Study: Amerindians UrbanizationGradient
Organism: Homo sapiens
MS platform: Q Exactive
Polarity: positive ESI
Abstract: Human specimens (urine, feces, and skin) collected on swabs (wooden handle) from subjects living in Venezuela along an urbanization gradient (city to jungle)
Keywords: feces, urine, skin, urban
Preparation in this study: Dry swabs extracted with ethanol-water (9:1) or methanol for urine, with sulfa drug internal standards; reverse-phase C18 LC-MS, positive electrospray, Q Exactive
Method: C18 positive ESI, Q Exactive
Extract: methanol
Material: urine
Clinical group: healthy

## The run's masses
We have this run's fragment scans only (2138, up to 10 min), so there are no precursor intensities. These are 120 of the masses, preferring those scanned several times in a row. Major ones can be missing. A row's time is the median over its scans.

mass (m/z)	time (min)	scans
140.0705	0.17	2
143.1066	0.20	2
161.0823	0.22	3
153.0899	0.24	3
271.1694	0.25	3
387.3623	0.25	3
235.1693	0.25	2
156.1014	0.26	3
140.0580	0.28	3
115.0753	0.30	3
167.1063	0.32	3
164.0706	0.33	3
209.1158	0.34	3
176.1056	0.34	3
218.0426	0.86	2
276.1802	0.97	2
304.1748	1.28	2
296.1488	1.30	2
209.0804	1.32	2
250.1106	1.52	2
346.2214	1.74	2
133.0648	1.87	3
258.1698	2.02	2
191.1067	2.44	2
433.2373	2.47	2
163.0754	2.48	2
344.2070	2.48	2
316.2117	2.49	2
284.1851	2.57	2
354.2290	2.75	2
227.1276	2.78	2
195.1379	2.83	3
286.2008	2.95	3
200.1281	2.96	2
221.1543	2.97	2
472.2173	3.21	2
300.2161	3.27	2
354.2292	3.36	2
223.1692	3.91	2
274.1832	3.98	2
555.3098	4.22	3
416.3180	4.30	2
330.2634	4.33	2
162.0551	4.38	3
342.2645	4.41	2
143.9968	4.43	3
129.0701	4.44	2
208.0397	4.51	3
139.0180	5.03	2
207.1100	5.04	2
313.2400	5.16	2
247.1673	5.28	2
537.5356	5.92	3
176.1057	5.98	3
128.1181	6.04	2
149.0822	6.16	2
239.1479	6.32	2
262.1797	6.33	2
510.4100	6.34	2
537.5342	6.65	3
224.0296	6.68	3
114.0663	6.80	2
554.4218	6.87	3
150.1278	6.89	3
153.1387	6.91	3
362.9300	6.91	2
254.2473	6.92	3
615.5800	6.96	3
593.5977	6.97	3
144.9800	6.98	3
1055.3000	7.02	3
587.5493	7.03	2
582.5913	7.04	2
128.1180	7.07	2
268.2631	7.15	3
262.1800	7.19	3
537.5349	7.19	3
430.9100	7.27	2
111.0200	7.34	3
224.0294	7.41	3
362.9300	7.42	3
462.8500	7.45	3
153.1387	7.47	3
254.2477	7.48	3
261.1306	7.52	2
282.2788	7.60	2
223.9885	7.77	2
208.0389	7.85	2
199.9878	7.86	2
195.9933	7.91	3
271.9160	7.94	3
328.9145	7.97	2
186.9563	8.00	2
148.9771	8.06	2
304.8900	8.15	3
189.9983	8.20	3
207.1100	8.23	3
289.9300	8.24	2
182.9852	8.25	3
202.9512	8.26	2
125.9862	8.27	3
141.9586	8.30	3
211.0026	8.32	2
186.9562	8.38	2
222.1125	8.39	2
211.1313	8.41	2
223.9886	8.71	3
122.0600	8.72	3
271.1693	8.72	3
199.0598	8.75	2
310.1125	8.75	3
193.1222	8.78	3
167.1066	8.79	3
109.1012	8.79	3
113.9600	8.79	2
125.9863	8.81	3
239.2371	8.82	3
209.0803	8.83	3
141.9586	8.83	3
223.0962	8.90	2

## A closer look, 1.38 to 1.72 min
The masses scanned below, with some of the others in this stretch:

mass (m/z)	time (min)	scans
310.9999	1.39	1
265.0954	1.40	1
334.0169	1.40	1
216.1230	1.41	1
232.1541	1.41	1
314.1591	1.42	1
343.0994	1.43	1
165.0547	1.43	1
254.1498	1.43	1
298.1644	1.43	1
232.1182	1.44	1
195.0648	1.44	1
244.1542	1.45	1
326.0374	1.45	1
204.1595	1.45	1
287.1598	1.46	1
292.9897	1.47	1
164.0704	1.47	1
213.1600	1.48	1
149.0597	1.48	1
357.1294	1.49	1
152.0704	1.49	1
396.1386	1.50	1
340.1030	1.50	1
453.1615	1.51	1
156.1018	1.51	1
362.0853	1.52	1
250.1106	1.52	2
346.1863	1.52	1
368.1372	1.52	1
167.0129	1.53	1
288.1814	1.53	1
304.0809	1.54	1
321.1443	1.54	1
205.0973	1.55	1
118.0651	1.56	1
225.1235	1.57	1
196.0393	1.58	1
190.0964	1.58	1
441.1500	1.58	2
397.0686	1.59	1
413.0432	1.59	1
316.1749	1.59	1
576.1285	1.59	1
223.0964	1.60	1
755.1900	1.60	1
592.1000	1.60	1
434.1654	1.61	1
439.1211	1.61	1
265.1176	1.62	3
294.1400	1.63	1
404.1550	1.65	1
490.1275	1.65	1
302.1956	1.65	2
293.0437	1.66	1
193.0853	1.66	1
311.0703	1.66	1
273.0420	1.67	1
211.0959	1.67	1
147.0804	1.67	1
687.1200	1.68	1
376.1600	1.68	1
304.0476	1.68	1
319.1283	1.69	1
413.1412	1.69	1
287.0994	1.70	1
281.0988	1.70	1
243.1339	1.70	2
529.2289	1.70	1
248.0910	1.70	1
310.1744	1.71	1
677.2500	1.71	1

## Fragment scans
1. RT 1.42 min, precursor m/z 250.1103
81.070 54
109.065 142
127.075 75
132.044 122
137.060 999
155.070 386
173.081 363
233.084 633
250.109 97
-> C10H20NO4S+; most likely C10H16O4S as [M+NH4]+. No structure assigned. Confidence 0.91.
Fragment ions: 81.070 C6H9+ | 109.065 C7H9O+ | 127.075 C7H11O2+ | 137.060 C8H9O2+ | 155.070 C8H11O3+ | 173.081 C8H13O4+ (C2H7NS lost) | 233.084 C10H17O4S+ (NH3 lost) | 250.109 C10H20NO4S+ (precursor)

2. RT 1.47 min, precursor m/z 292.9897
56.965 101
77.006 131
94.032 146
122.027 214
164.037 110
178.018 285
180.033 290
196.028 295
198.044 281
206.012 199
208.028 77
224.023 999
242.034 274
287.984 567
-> Probably not a sample metabolite as such: calcium adduct ion, CaC10H9N2O4S+. Confidence 0.65.

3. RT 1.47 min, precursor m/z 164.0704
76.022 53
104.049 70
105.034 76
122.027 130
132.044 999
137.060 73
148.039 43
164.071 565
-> C9H10NO2+; most likely C9H9NO2 as [M+H]+. No structure assigned. Confidence 0.70.
Fragment ions: 104.049 C7H6N+ (C2H4O2 lost) | 105.034 C7H5O+ (C2H5NO lost) | 132.044 C8H6NO+ (CH4O lost) | 137.060 C8H9O2+ (HCN lost) | 148.039 C8H6NO2+ (CH4 lost) | 164.071 C9H10NO2+ (precursor)

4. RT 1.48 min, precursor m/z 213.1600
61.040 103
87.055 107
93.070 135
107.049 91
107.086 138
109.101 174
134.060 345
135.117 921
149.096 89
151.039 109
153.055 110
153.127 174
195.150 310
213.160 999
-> Ion formula C11H21N2O2+; adduct and structure open. Confidence 0.99.
Fragment ions: 87.055 C3H7N2O+ | 93.070 C7H9+ | 107.049 C7H7O+ | 107.086 C8H11+ | 109.101 C8H13+ | 135.117 C10H15+ (CH6N2O2 lost) | 149.096 C10H13O+ | 153.127 C10H17O+ (CH4N2O lost) | 195.150 C11H19N2O+ (H2O lost) | 213.160 C11H21N2O2+ (precursor)

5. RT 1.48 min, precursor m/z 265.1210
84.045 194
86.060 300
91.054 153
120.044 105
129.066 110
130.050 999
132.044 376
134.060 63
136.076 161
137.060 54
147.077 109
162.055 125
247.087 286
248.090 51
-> C13H17N2O4+; most likely C13H16N2O4 as [M+H]+. No structure assigned. Confidence 0.78.
Fragment ions: 84.045 C4H6NO+ | 86.060 C4H8NO+ | 91.054 C7H7+ | 120.044 C7H6NO+ | 129.066 C5H9N2O2+ | 130.050 C5H8NO3+ | 132.044 C8H6NO+ | 134.060 C8H8NO+ | 136.076 C8H10NO+ | 137.060 C8H9O2+ | 147.077 C5H11N2O3+ | 162.055 C9H8NO2+
Ranked candidates for C13H16N2O4 [M+H]+: Phenylacetylglutamine, NC(=O)CCC(NC(=O)Cc1ccccc1)C(=O)O 0.10 | something else 0.90

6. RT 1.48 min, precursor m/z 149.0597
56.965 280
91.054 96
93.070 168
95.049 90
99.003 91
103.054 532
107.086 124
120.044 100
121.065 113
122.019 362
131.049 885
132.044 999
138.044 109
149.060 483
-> C9H9O2+; most likely C9H8O2 as [M+H]+. No structure assigned.

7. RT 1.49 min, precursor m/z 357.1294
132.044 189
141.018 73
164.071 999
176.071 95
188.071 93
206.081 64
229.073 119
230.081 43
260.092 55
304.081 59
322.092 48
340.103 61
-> C15H21N2O8+; most likely C15H17NO8 as [M+NH4]+. No structure assigned. Confidence 0.99.
Fragment ions: 132.044 C8H6NO+ | 141.018 C6H5O4+ | 164.071 C9H10NO2+ | 176.071 C10H10NO2+ | 188.071 C11H10NO2+ | 206.081 C11H12NO3+ | 229.073 C13H11NO3+• | 230.081 C13H12NO3+ | 260.092 C14H14NO4+ | 304.081 C15H14NO6+ (2 H2O + NH3 lost) | 322.092 C15H16NO7+ (H2O + NH3 lost) | 340.103 C15H18NO8+ (NH3 lost)
Ranked candidates for C15H17NO8 [M+NH4]+: 6-Hydroxy-5-methoxyindole glucuronide, COc1cc2cc[nH]c2cc1OC1OC(C(=O)O)C(O)C(O)C1O 0.11 | 5-Hydroxy-6-methoxyindole glucuronide, COc1cc2[nH]ccc2cc1OC1OC(C(=O)O)C(O)C(O)C1O 0.04 | something else 0.85

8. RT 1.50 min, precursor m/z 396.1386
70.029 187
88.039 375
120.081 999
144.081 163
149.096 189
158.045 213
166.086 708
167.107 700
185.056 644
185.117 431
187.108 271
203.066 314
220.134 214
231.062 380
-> C17H22N3O8+; most likely C17H21N3O8 as [M+H]+. No structure assigned. Confidence 0.96.
Fragment ions: 70.029 C3H4NO+ | 88.039 C3H6NO2+ | 120.081 C8H10N+ | 144.081 C10H10N+ | 149.096 C10H13O+ | 158.045 C6H8NO4+ | 166.086 C9H12NO2+ | 167.107 C10H15O2+ | 185.056 C7H9N2O4+ | 185.117 C10H17O3+ | 187.108 C8H15N2O3+ | 203.066 C7H11N2O5+ | 220.134 C13H18NO2+ | 231.062 C8H11N2O6+
Ranked candidates for C17H21N3O8 [M+H]+: Asp-Asp-Phe, NC(CC(=O)O)C(=O)NC(CC(=O)O)C(=O)NC(Cc1ccccc1)C(=O)O 0.49 | something else 0.51

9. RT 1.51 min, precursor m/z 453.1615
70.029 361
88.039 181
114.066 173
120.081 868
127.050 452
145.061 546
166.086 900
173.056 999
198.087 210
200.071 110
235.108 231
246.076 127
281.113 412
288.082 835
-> C19H25N4O9+; most likely C19H24N4O9 as [M+H]+. No structure assigned. Confidence 0.98.
Fragment ions: 70.029 C3H4NO+ | 88.039 C3H6NO2+ | 114.066 C4H8N3O+ | 120.081 C8H10N+ | 127.050 C5H7N2O2+ | 145.061 C5H9N2O3+ | 166.086 C9H12NO2+ | 173.056 C6H9N2O4+ | 198.087 C8H12N3O3+ | 200.071 C12H10NO2+ | 235.108 C12H15N2O3+ | 246.076 C13H12NO4+ | 281.113 C13H17N2O5+ | 288.082 C10H14N3O7+
Ranked candidates for C19H24N4O9 [M+H]+: NCC(=O)NC(CC(=O)O)C(=O)NC(CC(=O)O)C(=O)NC(Cc1ccccc1)C(=O)O (in silico) 0.07 | NC(CC(=O)O)C(=O)NCC(=O)NC(CC(=O)O)C(=O)NC(Cc1ccccc1)C(=O)O (in silico) 0.04 | something else 0.89

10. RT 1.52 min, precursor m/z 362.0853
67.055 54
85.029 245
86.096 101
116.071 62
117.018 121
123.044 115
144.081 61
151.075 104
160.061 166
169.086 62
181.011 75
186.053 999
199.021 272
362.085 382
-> Elutes with scan 7, and the two masses fit one molecule, C15H17NO8, as [M+NH4]+ there and [M+Na]+ here. The ion is then C15H17NNaO8+.
Fragment ions: 67.055 C5H7+ | 85.029 C4H5O2+ | 86.096 C5H12N+ | 116.071 C5H10NO2+ | 117.018 C4H5O4+ | 123.044 C7H7O2+ | 144.081 C10H10N+ | 151.075 C9H11O2+ | 160.061 C6H10NO4+ | 169.086 C9H13O3+ | 181.011 C6H6NaO5+ | 186.053 C9H9NNaO2+ | 199.021 C6H8NaO6+ | 362.085 C15H17NNaO8+ (precursor)

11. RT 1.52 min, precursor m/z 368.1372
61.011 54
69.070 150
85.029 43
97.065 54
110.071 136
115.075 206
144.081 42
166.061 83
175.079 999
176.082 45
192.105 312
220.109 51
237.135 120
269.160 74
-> Precursor loses C6H8O6 to 192.105. Low-mass fragments fit 69.070 C5H9+. Tentative formulas, best first: C14H26NO8S+, score 0.40.

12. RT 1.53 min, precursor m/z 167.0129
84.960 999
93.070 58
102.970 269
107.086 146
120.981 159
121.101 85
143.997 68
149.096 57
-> Reads as inorganic or metal-containing ion. Confidence 0.80.

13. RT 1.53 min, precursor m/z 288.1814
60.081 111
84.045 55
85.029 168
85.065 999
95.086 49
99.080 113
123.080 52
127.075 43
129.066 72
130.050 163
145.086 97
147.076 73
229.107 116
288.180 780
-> C14H26NO5+; most likely C14H25NO5 as [M+H]+. No structure assigned. Confidence 0.89.
Fragment ions: 60.081 C3H10N+ | 84.045 C4H6NO+ | 85.029 C4H5O2+ | 85.065 C5H9O+ | 95.086 C7H11+ | 99.080 C6H11O+ | 123.080 C8H11O+ | 127.075 C7H11O2+ | 130.050 C5H8NO3+ | 145.086 C7H13O3+ | 229.107 C11H17O5+ (C3H9N lost) | 288.180 C14H26NO5+ (precursor)
Ranked candidates for C14H25NO5 [M+H]+: C[N+](C)(C)CC(CC(=O)[O-])OC(=O)CC1CCCCO1 (in silico) 0.09 | something else 0.91

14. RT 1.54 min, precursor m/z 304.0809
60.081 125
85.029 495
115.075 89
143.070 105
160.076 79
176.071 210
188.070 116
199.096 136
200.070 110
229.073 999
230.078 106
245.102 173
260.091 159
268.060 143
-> Appears at about the same time as scan 7, and the two masses fit one molecule, C15H17NO8, as [M+NH4]+ there and [M+H-2H2O]+ here. The ion is then C15H14NO6+.
Fragment ions: 85.029 C4H5O2+ | 160.076 C10H10NO+ | 176.071 C10H10NO2+ | 188.070 C11H10NO2+ | 200.070 C12H10NO2+ | 229.073 C13H11NO3+• | 260.091 C14H14NO4+ (CO2 lost) | 268.060 C15H10NO4+ (2 H2O lost)

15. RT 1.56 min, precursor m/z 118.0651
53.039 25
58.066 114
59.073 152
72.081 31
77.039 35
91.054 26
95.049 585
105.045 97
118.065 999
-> Ion formula probably C8H8N+.

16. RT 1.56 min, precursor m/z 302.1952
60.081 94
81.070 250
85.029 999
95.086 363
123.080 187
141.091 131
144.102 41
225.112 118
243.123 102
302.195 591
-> Lipid: CAR 8:1;O (C15H27NO5, [M+H]+). The places of the oxygens and of any double bond are not determined.
Fragment ions: 60.081 C3H10N+ | 81.070 C6H9+ | 85.029 C4H5O2+ | 95.086 C7H11+ | 123.080 C8H11O+ | 141.091 C8H13O2+ | 144.102 C7H14NO2+ | 225.112 C12H17O4+ | 243.123 C12H19O5+ (C3H9N lost) | 302.195 C15H28NO5+ (precursor)

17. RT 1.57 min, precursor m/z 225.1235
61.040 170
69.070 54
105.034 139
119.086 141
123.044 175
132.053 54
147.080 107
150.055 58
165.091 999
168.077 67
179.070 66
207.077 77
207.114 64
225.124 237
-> C11H17N2O3+; most likely C11H16N2O3 as [M+H]+. No structure assigned. Confidence 0.96.
Fragment ions: 69.070 C5H9+ | 105.034 C7H5O+ | 119.086 C9H11+ | 123.044 C7H7O2+ | 147.080 C10H11O+ (CH6N2O2 lost) | 150.055 C8H8NO2+ (C3H9NO lost) | 165.091 C10H13O2+ (CH4N2O lost) | 179.070 C10H11O3+ (CH6N2 lost) | 207.114 C11H15N2O2+ (H2O lost) | 225.124 C11H17N2O3+ (precursor)
Ranked candidates for C11H16N2O3 [M+H]+: Butalbital, C=CCC1(CC(C)C)C(=O)NC(=O)NC1=O 0.46 | Vinbarbital, CCC=C(C)C1(CC)C(=O)NC(=O)NC1=O 0.05 | 5-Allyl-5-butylbarbituric acid, C=CCC1(CCCC)C(=O)NC(=O)NC1=O 0.03 | something else 0.46

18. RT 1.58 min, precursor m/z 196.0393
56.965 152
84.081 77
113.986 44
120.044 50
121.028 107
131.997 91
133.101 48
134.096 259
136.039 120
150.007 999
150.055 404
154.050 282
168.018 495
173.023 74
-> Probably not a sample metabolite as such: calcium adduct ion, CaC6H10N3O2+. Confidence 0.55.

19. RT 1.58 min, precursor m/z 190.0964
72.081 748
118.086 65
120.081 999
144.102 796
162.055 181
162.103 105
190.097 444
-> Ion formula probably C10H12N3O+. The call may need more than this one scan.

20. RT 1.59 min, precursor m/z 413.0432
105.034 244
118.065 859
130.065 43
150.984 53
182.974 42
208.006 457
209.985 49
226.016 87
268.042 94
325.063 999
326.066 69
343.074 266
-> Probably not a sample metabolite as such: iron adduct ion, FeC18H17N2O6+. Confidence 0.65.

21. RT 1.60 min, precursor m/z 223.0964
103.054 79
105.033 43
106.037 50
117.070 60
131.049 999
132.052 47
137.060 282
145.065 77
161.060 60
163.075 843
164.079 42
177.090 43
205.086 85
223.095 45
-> Ion formula C12H15O4+; adduct and structure open. Confidence 1.00. Likely class: Phenols.
Fragment ions: 103.054 C8H7+ | 105.033 C7H5O+ | 117.070 C9H9+ | 131.049 C9H7O+ (C3H8O3 lost) | 137.060 C8H9O2+ (C4H6O2 lost) | 145.065 C10H9O+ (C2H6O3 lost) | 161.060 C10H9O2+ (C2H6O2 lost) | 163.075 C10H11O2+ (C2H4O2 lost) | 177.090 C11H13O2+ (CH2O2 lost) | 205.086 C12H13O3+ (H2O lost) | 223.095 C12H15O4+ (precursor)

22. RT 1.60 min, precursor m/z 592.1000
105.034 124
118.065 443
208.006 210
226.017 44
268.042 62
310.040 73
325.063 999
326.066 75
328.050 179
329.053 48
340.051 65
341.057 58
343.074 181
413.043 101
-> Low-mass fragments fit 118.065 C8H8N+. Tentative formulas, best first: C22H26NO16S+, score 0.15.

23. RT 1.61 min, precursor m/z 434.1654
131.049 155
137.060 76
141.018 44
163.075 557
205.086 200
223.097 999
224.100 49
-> C18H28NO11+; most likely C18H24O11 as [M+NH4]+. No structure assigned. Confidence 0.99.
Fragment ions: 131.049 C9H7O+ | 137.060 C8H9O2+ | 141.018 C6H5O4+ | 163.075 C10H11O2+ | 205.086 C12H13O3+ | 223.097 C12H15O4+

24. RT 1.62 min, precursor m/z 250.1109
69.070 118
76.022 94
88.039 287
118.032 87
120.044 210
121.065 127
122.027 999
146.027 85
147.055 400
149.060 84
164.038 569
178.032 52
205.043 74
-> Ion formula probably C10H20NO4S+. Confidence 0.70. Likely class: Carboxylic acids and derivatives.
Fragment ions: 69.070 C5H9+ | 76.022 C2H6NS+ | 88.039 C3H6NO2+ | 118.032 C4H8NOS+ | 120.044 C7H6NO+ | 121.065 C8H9O+ | 122.027 C3H8NO2S+ | 146.027 C5H8NO2S+ | 164.038 C5H10NO3S+ (C5H10O lost)
Ranked candidates for C10H19NO4S [M+H]+: N-acetylfelinine*, CC(=O)NC(CSC(C)(C)CCO)C(=O)O 0.44 | something else 0.56

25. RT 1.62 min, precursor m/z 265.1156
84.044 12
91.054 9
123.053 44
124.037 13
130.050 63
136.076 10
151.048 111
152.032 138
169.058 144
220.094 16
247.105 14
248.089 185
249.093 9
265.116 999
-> Level 3: related to the [M+Na]+ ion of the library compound, CCCC(=O)NC(CCC(N)=O)C(=O)O, with +C2H2 (+26.0157 Da). Ion C11H18N2NaO4+, neutral C11H18N2O4. Probably C2H2 more (two carbons and a double bond); the site is not known.
Fragment ions: 123.053 C4H8N2NaO+ | 124.037 C4H7NNaO2+ | 151.048 C5H8N2NaO2+ | 152.032 C5H7NNaO3+ | 169.058 C5H10N2NaO3+ (C6H8O lost) | 220.094 C10H15NNaO3+ (CH3NO lost) | 247.105 C11H16N2NaO3+ (H2O lost) | 248.089 C11H15NNaO4+ (NH3 lost) | 265.116 C11H18N2NaO4+ (precursor)

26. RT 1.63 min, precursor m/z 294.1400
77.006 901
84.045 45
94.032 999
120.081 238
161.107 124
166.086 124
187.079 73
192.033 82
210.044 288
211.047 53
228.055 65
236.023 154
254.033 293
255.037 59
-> Low-mass fragments fit 161.107 C10H13N2+. Tentative formulas, best first: C13H20N5OS+, score 0.18.

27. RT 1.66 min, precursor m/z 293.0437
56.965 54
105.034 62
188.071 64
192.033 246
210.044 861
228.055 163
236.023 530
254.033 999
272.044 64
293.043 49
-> Probably not a sample metabolite as such: calcium adduct ion, CaC11H13N2O5+. Confidence 0.75.

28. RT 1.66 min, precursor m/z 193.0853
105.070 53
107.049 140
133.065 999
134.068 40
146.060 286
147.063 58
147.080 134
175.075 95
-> Ion formula C11H13O3+; adduct and structure open. Confidence 1.00.
Fragment ions: 105.070 C8H9+ (C3H4O3 lost) | 107.049 C7H7O+ (C4H6O2 lost) | 133.065 C9H9O+ (C2H4O2 lost) | 147.080 C10H11O+ (CH2O2 lost) | 175.075 C11H11O2+ (H2O lost)

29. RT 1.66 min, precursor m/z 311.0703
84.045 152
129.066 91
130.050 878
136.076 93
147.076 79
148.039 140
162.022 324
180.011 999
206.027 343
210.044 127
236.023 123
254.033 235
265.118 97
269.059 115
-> Precursor loses C2H2O to 269.059. Low-mass fragments fit 147.076 C5H11N2O3+, 130.050 C5H8NO3+, 129.066 C5H9N2O2+, 84.045 C4H6NO+. Commonly read as 84.045 (glutamate or glutamine fragment), though other structures fit.

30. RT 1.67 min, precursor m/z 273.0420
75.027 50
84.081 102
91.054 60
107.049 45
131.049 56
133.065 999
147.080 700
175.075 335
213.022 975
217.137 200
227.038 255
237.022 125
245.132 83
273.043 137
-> Precursor loses 2 H2O to 237.022, CH2O2 to 227.038, C2H4O2 to 213.022. Low-mass fragments fit 91.054 C7H7+.

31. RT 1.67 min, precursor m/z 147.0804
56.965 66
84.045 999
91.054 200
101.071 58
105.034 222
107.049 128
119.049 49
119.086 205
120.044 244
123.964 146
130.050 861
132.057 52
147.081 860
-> Ion formula C10H11O+; adduct and structure open. A better scan would help confirm this.

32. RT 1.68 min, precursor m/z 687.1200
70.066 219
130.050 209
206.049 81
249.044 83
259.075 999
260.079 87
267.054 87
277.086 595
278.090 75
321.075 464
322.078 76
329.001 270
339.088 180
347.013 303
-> Low-mass fragments fit 130.050 C5H8NO3+, 70.066 C4H8N+. Commonly read as 70.066 (proline immonium), though other structures fit.

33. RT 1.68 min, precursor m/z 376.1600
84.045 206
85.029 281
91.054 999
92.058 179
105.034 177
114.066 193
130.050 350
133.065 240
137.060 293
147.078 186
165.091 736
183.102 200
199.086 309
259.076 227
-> Ion formula probably C16H26NO9+. Confidence 0.85.
Fragment ions: 85.029 C4H5O2+ | 91.054 C7H7+ | 105.034 C7H5O+ | 133.065 C9H9O+ | 137.060 C8H9O2+ | 165.091 C10H13O2+ | 183.102 C10H15O3+

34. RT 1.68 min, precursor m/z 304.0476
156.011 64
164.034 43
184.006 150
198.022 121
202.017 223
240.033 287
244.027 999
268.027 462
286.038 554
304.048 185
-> C11H14NO7S+; most likely C11H13NO7S as [M+H]+. No structure assigned. Confidence 0.75.
Fragment ions: 156.011 C6H6NO2S+ | 164.034 C8H6NO3+ | 184.006 C7H6NO3S+ | 198.022 C8H8NO3S+ | 202.017 C7H8NO4S+ | 240.033 C10H10NO4S+ (CH2O2 + H2O lost) | 244.027 C9H10NO5S+ (C2H4O2 lost) | 268.027 C11H10NO5S+ (2 H2O lost) | 286.038 C11H12NO6S+ (H2O lost) | 304.048 C11H14NO7S+ (precursor)

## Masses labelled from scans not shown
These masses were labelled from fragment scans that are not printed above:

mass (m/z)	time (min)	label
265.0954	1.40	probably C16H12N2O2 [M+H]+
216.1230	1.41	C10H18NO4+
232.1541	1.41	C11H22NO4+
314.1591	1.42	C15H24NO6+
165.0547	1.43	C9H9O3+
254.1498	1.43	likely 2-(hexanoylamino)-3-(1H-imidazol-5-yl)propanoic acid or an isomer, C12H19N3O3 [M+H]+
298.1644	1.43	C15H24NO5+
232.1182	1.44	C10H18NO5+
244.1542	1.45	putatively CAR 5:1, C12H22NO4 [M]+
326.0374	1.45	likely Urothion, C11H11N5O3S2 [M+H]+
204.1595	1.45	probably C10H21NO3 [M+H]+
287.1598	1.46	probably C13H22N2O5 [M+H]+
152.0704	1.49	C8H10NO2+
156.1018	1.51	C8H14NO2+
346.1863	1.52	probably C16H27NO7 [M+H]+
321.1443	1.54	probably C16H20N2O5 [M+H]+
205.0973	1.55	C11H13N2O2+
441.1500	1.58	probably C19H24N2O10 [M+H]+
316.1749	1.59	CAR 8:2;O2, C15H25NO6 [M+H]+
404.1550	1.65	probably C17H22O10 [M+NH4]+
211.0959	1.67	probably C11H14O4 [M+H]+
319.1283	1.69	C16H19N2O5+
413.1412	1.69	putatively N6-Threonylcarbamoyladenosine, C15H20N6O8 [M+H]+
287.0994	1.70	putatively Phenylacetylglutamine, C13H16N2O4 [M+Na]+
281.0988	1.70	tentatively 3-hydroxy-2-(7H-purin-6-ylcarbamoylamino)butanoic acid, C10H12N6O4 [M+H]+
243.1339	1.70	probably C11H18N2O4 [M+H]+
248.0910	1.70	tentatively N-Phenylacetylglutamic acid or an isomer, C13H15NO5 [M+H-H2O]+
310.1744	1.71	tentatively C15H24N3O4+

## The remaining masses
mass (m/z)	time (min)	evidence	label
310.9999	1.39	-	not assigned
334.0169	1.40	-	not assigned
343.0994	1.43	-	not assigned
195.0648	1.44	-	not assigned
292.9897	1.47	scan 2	probably a calcium adduct ion
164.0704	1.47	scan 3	probably C9H9NO2 [M+H]+
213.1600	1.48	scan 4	C11H21N2O2+
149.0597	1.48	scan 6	probably C9H8O2 [M+H]+
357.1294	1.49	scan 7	probably C15H17NO8 [M+NH4]+
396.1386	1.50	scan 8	probably C17H21N3O8 [M+H]+
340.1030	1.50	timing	probably [M+H]+ of the molecule that gives 357.1294 (C15H17NO8)
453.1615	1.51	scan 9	probably C19H24N4O9 [M+H]+
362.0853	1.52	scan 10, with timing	probably [M+Na]+ of the molecule that gives 357.1294 (C15H17NO8)
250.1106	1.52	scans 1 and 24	probably C10H16O4S [M+NH4]+
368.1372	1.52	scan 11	not assigned
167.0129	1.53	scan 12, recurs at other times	probably an inorganic or metal-containing ion (perhaps background, or a peak's tail)
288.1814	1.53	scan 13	probably C14H25NO5 [M+H]+
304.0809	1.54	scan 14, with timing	probably [M+H-2H2O]+ of the molecule that gives 357.1294 (C15H17NO8)
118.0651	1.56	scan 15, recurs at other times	tentatively C8H8N+ (perhaps background, or a peak's tail)
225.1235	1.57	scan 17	probably C11H16N2O3 [M+H]+
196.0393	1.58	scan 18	probably a calcium adduct ion
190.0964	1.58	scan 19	tentatively C10H12N3O+
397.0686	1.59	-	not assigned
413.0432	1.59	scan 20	probably an iron adduct ion
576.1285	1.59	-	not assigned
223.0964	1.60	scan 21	C12H15O4+
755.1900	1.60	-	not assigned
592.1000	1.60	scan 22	not assigned
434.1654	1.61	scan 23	probably C18H24O11 [M+NH4]+
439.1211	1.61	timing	probably [M+Na]+ of the molecule that gives 434.1654 (C18H24O11)
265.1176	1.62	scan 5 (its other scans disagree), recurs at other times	probably C13H16N2O4 [M+H]+ (perhaps background, or a peak's tail)
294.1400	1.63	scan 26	not assigned
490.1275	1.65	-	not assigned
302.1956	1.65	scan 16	CAR 8:1;O, C15H27NO5 [M+H]+
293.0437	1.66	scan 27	probably a calcium adduct ion
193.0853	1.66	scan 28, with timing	probably [M+H-H2O]+ of the molecule that gives 211.0959 (C11H14O4)
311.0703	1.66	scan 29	not assigned
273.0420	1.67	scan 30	not assigned
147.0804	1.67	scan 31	probably C10H11O+
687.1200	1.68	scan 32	not assigned
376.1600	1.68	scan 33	tentatively C16H26NO9+
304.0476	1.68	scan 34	probably C11H13NO7S [M+H]+
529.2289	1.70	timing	probably [2M+H]+ of the molecule that gives 287.0994 (putatively Phenylacetylglutamine)
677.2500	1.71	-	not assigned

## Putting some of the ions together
- At 1.49 min, 4 masses probably come from one molecule, C15H17NO8: 357.1294 [M+NH4]+, 340.1030 [M+H]+, 362.0853 [M+Na]+ and 304.0809 [M+H-2H2O]+.
- At 1.61 min, 2 masses probably come from one molecule, C18H24O11: 434.1654 [M+NH4]+ and 439.1211 [M+Na]+.
- At 1.67 min, 2 masses probably come from one molecule, C11H14O4: 211.0959 [M+H]+ and 193.0853 [M+H-H2O]+.
- At 1.70 min, 2 masses probably come from one molecule, putatively Phenylacetylglutamine (C13H16N2O4): 287.0994 [M+Na]+ and 529.2289 [2M+H]+.